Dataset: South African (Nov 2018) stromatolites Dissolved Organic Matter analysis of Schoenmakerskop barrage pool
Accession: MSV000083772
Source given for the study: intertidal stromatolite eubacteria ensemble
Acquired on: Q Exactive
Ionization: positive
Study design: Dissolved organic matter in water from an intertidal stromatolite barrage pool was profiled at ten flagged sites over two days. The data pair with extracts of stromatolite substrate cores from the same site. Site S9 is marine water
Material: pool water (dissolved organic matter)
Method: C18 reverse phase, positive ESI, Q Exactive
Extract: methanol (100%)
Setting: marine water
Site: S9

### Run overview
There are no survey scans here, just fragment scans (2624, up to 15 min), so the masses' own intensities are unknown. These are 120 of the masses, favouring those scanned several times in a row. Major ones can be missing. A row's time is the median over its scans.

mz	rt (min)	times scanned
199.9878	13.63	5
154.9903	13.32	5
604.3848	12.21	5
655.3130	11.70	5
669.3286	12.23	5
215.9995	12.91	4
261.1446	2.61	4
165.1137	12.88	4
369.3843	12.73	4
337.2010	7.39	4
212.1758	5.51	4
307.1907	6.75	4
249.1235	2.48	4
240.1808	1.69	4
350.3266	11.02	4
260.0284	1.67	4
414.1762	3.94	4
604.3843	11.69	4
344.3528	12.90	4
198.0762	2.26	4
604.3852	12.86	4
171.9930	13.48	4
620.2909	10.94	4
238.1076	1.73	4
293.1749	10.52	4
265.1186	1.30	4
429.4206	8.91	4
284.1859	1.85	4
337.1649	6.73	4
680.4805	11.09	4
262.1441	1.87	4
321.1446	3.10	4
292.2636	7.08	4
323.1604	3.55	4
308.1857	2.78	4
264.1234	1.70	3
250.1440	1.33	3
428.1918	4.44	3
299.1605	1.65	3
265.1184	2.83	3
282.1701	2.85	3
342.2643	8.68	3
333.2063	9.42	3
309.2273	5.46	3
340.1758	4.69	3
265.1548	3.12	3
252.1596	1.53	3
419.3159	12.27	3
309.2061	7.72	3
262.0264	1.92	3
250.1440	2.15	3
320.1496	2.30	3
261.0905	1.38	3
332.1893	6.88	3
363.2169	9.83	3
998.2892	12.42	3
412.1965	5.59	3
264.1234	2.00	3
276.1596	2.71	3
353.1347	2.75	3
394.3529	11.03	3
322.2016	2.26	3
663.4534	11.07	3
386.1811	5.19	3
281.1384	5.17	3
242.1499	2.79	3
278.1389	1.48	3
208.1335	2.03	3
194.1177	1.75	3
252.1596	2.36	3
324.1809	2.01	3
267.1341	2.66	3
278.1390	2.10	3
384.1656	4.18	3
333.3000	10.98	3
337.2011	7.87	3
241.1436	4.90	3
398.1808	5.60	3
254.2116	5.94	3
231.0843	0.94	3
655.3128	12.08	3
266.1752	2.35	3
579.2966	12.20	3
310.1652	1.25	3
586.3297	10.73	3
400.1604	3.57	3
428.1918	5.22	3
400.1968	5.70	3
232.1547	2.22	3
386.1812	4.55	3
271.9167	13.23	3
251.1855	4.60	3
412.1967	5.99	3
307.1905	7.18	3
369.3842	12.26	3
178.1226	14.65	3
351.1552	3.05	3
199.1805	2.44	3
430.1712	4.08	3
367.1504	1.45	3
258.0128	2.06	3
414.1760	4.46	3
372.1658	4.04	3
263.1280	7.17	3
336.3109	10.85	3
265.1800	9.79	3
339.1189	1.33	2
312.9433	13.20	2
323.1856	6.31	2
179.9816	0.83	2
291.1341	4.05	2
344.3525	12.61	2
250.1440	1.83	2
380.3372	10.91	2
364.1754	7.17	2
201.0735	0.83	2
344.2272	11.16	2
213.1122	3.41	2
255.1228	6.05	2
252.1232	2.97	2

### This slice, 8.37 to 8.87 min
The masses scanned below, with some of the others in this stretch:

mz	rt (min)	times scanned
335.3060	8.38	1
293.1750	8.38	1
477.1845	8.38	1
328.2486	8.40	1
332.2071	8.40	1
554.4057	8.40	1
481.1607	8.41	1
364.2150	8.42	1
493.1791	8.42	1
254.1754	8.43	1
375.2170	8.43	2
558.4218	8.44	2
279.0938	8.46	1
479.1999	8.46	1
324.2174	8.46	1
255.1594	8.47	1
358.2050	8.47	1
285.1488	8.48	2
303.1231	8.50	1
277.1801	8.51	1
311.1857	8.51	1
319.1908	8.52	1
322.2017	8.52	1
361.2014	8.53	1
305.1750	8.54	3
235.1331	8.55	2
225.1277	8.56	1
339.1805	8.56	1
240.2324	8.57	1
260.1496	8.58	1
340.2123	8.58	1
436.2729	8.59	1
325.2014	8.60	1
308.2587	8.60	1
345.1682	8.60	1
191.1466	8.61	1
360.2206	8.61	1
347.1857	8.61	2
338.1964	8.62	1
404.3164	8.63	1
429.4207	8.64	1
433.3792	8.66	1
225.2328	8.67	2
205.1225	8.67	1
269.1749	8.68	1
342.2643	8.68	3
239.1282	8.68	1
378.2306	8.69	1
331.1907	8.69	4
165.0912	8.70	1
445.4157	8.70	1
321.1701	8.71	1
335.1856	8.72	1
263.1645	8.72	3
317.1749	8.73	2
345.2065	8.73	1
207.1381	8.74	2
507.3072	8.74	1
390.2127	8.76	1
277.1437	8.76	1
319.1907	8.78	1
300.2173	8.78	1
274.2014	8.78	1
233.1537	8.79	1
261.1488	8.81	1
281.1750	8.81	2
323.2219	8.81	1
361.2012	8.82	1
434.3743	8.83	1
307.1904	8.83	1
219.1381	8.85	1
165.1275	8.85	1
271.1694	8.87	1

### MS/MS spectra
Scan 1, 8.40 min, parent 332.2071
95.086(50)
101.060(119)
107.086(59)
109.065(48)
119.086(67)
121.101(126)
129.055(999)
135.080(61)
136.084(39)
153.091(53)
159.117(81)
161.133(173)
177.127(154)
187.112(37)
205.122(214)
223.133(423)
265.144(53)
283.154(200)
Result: Tentative composition C16H30NO6+. (p = 0.59)

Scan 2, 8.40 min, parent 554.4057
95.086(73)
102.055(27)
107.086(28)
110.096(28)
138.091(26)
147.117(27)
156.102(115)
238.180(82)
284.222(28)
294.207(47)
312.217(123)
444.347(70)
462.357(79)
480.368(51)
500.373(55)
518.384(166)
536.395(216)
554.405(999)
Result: Composition C31H56NO7+; not identified further. (p = 0.91)

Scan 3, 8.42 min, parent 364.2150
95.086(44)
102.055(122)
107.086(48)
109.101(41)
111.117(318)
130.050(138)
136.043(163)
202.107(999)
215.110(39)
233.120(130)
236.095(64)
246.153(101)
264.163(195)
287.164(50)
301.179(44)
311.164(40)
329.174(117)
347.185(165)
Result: Formula C17H33NO5S ([M+H]+), rings plus double bonds: 2. No structure assigned.

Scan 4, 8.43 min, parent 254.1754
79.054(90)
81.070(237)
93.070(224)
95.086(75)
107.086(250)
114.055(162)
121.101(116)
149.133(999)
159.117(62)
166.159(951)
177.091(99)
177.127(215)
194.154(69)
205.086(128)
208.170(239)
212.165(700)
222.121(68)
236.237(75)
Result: Ion C14H24NO3+, likely [M+H]+ of C14H23NO3; structure open. (p = 0.88) Likely class: Carboxylic acids and derivatives.

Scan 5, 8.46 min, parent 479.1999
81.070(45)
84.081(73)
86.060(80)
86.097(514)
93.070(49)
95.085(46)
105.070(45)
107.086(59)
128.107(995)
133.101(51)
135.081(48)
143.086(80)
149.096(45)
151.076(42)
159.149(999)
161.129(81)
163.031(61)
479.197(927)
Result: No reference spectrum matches. Ranked ion formulas (unconfirmed): C27H31N2O4S+ 0.38. Small ions: 161.129 C7H17N2O2+, 159.149 C8H19N2O+, 128.107 C7H14NO+, 86.097 C5H12N+, 86.060 C4H8NO+.

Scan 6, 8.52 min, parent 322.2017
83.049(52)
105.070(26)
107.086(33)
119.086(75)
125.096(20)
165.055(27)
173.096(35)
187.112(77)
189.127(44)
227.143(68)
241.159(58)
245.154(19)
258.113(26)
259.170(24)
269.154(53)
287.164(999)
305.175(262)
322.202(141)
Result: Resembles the [M+NH4]+ spectrum of Psilostachyin B (C=C1C(=O)OC2C1CCC(C)=C1CCC(=O)OC12C, m/z 280.1543); the precursor differs by +C3H6. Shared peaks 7, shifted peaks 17. So [M+NH4]+ of C18H24O4. The link is tentative.

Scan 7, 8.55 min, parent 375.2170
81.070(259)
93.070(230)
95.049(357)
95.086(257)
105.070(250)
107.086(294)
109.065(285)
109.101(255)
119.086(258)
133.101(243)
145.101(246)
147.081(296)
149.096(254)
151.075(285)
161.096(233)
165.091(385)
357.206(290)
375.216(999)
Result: Composition C22H31O5+; not identified further. (p = 1.00)

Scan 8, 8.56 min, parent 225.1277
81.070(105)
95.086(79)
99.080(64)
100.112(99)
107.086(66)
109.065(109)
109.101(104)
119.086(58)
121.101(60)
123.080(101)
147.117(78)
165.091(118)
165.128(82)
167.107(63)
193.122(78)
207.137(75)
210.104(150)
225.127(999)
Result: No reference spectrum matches. No confident formula. Small ions: 147.117 C11H15+, 119.086 C9H11+, 107.086 C8H11+, 100.112 C6H14N+, 81.070 C6H9+.

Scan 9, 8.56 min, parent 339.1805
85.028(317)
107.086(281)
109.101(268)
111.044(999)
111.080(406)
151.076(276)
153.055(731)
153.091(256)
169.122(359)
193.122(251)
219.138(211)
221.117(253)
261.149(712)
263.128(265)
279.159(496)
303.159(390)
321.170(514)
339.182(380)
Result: Composition C18H27O6+; not identified further. (p = 1.00)

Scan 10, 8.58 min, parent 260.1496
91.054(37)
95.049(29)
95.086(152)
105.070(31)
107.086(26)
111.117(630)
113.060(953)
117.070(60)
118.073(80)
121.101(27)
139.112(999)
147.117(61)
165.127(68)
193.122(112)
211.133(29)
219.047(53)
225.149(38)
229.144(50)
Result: Tentative composition C12H22NO5+. (p = 0.81)

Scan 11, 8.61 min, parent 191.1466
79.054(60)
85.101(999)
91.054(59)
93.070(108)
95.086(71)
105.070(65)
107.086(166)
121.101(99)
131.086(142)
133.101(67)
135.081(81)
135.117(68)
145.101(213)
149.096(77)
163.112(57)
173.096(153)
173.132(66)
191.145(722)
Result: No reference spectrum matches. Ranked ion formulas (unconfirmed): C10H23OS+ 0.14. Small ions: 85.101 C6H13+.

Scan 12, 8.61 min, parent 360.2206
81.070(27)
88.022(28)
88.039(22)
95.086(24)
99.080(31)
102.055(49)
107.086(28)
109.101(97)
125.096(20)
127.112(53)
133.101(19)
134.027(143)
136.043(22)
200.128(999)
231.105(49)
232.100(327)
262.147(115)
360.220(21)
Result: Tentative composition C18H34NO4S+. (p = 0.67)

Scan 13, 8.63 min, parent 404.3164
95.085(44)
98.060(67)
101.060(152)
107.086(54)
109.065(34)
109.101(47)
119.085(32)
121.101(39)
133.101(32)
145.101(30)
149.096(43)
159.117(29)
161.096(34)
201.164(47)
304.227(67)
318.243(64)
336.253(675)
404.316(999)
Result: Composition C25H42NO3+; not identified further. (p = 0.97)

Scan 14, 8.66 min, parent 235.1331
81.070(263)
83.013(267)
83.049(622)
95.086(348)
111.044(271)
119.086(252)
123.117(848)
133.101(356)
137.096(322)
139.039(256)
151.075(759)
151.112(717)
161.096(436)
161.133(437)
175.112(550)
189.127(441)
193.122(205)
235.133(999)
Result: Composition C14H19O3+; not identified further. (p = 1.00)

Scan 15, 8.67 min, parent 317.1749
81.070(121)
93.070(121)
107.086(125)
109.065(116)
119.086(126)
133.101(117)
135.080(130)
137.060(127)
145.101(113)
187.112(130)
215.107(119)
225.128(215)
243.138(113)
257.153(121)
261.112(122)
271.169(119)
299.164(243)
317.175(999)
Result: Composition C19H25O4+; not identified further. (p = 0.99)

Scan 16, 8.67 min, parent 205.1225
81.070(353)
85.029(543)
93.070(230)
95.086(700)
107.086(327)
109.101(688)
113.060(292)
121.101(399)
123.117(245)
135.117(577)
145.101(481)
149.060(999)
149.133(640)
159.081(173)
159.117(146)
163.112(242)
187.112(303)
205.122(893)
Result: Composition C13H17O2+; not identified further. (p = 0.99)

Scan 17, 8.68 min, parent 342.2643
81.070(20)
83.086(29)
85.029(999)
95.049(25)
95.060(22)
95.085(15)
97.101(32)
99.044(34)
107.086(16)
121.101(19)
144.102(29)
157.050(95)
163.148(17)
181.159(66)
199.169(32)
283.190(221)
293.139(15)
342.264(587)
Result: [M+H]+ of CAR 12:1, C19H35NO4 (rule-based lipid annotation).

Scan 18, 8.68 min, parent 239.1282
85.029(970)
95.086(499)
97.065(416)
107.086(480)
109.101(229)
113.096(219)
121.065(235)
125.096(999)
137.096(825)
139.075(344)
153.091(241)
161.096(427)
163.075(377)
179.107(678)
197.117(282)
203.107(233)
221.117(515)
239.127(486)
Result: Ion C13H19O4+, likely [M+H]+ of C13H18O4; structure open. (p = 0.96)

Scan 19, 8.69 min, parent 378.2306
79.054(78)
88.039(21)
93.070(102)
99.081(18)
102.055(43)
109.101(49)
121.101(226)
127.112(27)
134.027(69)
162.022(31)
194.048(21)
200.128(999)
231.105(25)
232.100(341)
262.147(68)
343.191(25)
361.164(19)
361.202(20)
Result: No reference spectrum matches. Ranked ion formulas (unconfirmed): C18H36NO5S+ 0.75. Small ions: 121.101 C9H13+, 93.070 C7H9+, 79.054 C6H7+.

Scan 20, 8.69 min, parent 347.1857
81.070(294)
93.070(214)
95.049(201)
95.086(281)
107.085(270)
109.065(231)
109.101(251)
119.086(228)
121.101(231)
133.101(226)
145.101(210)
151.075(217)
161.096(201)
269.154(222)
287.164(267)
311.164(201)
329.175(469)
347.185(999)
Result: Composition C20H27O5+; not identified further. (p = 1.00)

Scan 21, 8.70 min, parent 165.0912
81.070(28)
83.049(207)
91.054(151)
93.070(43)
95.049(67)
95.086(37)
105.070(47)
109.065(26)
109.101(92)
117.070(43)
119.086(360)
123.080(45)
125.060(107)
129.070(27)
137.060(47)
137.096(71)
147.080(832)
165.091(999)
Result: Composition C10H13O2+; not identified further. (p = 1.00)

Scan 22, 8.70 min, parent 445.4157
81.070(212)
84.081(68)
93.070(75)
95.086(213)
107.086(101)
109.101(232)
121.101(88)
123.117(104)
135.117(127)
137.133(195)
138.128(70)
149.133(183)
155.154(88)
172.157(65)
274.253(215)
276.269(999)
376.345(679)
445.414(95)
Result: Composition C29H53N2O+; not identified further. (p = 0.97)

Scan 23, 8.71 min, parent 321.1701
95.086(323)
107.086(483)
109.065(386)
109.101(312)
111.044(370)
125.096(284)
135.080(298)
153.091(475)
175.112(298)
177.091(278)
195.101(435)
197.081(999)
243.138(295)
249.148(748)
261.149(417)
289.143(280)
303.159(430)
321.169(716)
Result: Composition C18H25O5+; not identified further. (p = 1.00)

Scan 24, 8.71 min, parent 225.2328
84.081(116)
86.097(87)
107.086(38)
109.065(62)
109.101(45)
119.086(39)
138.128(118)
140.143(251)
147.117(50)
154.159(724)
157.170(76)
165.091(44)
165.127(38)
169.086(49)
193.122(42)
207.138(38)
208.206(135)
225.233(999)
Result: Ion C14H29N2+, likely [M+H]+ of C14H28N2; structure open. (p = 0.90)

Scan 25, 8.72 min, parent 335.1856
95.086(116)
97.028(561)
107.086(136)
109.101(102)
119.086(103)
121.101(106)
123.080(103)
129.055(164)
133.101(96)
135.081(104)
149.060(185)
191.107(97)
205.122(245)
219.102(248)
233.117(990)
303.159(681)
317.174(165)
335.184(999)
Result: Composition C19H27O5+; not identified further. (p = 1.00)

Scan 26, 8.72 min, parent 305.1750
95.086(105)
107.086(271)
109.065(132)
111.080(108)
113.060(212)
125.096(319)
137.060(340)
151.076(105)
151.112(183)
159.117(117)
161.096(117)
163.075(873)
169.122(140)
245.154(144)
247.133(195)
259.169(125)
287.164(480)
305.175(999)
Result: Composition C18H25O4+; not identified further. (p = 0.99)

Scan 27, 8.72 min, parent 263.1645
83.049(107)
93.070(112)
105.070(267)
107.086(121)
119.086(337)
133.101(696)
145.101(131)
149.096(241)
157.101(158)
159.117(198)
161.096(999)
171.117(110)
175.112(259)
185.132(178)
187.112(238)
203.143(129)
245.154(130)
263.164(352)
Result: Composition C16H23O3+; not identified further. (p = 1.00)

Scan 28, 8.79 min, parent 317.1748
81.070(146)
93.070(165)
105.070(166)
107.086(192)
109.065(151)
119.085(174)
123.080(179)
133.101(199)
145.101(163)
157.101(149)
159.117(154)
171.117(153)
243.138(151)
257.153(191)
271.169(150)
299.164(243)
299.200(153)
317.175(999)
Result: Composition C19H25O4+; not identified further. This scan alone may not settle the call. (p = 0.96)

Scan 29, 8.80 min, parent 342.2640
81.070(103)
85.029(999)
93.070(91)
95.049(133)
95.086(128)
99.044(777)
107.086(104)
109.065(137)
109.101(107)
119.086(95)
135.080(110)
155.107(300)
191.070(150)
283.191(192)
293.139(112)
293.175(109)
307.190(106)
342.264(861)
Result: Composition C19H36NO4+; not identified further. (p = 1.00) Likely class: Fatty Acyls.

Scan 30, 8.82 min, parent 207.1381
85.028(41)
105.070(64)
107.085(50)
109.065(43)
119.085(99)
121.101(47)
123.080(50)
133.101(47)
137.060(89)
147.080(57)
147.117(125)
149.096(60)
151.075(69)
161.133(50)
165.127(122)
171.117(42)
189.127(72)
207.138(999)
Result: Composition C13H19O2+; not identified further. (p = 1.00)

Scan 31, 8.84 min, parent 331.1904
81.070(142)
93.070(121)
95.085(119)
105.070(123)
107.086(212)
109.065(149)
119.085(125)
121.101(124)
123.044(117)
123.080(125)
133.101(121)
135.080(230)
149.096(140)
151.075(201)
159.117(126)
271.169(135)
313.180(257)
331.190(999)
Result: Composition C20H27O4+; not identified further. (p = 1.00)

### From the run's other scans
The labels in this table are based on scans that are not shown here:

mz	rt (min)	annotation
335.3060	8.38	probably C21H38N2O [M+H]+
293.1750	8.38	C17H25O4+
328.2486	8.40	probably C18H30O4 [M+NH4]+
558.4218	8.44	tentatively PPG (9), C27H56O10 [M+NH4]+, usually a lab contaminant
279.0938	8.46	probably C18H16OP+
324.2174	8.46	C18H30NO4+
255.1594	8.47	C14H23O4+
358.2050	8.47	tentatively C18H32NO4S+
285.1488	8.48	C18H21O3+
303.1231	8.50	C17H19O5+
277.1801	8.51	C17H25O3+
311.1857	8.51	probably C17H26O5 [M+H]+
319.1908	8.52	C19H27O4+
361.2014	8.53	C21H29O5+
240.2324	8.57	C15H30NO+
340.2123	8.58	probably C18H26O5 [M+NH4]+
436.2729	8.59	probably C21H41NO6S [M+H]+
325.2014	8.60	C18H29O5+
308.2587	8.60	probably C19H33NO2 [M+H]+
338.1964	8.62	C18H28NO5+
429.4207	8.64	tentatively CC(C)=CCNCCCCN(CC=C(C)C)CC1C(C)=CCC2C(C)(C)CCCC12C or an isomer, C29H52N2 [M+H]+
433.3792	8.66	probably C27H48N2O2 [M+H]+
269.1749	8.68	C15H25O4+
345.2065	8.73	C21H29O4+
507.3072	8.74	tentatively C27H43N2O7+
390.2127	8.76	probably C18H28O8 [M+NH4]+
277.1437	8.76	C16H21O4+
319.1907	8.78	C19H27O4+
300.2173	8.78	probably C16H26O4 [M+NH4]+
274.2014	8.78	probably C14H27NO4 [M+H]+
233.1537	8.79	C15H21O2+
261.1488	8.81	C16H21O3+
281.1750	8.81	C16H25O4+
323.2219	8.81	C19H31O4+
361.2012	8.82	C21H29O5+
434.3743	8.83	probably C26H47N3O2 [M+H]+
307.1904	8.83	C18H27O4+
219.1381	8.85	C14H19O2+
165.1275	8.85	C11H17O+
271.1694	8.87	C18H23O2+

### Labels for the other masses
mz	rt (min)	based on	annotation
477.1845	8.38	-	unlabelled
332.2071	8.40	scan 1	tentatively C16H30NO6+
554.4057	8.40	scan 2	C31H56NO7+
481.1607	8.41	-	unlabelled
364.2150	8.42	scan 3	probably C17H33NO5S [M+H]+
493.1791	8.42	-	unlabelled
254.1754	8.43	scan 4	probably C14H23NO3 [M+H]+
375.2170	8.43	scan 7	C22H31O5+
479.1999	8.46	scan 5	unlabelled
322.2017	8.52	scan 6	probably C18H24O4 [M+NH4]+
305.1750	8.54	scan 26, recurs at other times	C18H25O4+ (perhaps background, or a peak's tail)
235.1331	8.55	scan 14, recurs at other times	C14H19O3+ (perhaps background, or a peak's tail)
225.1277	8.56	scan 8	unlabelled
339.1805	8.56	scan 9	C18H27O6+
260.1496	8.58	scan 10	tentatively C12H22NO5+
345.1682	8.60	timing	probably [M+Na]+ of the molecule that gives 340.2123 (C18H26O5)
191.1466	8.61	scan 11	unlabelled
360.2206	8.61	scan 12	tentatively C18H34NO4S+
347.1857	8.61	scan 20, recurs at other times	C20H27O5+ (perhaps background, or a peak's tail)
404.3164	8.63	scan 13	C25H42NO3+
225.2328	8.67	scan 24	probably C14H28N2 [M+H]+
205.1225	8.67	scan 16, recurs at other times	C13H17O2+ (perhaps background, or a peak's tail)
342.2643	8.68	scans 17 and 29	CAR 12:1, C19H35NO4 [M+H]+
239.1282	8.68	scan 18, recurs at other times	probably C13H18O4 [M+H]+ (perhaps background, or a peak's tail)
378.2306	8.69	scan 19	unlabelled
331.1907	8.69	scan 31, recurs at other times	C20H27O4+ (perhaps background, or a peak's tail)
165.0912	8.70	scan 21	C10H13O2+
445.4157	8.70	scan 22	C29H53N2O+
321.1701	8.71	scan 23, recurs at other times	C18H25O5+ (perhaps background, or a peak's tail)
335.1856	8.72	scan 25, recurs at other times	C19H27O5+ (perhaps background, or a peak's tail)
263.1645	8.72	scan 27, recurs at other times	C16H23O3+ (perhaps background, or a peak's tail)
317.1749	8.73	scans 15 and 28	C19H25O4+
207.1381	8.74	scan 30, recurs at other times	C13H19O2+ (perhaps background, or a peak's tail)

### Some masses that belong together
- At 8.58 min, 2 masses probably come from one molecule, C18H26O5: 340.2123 [M+NH4]+ and 345.1682 [M+Na]+.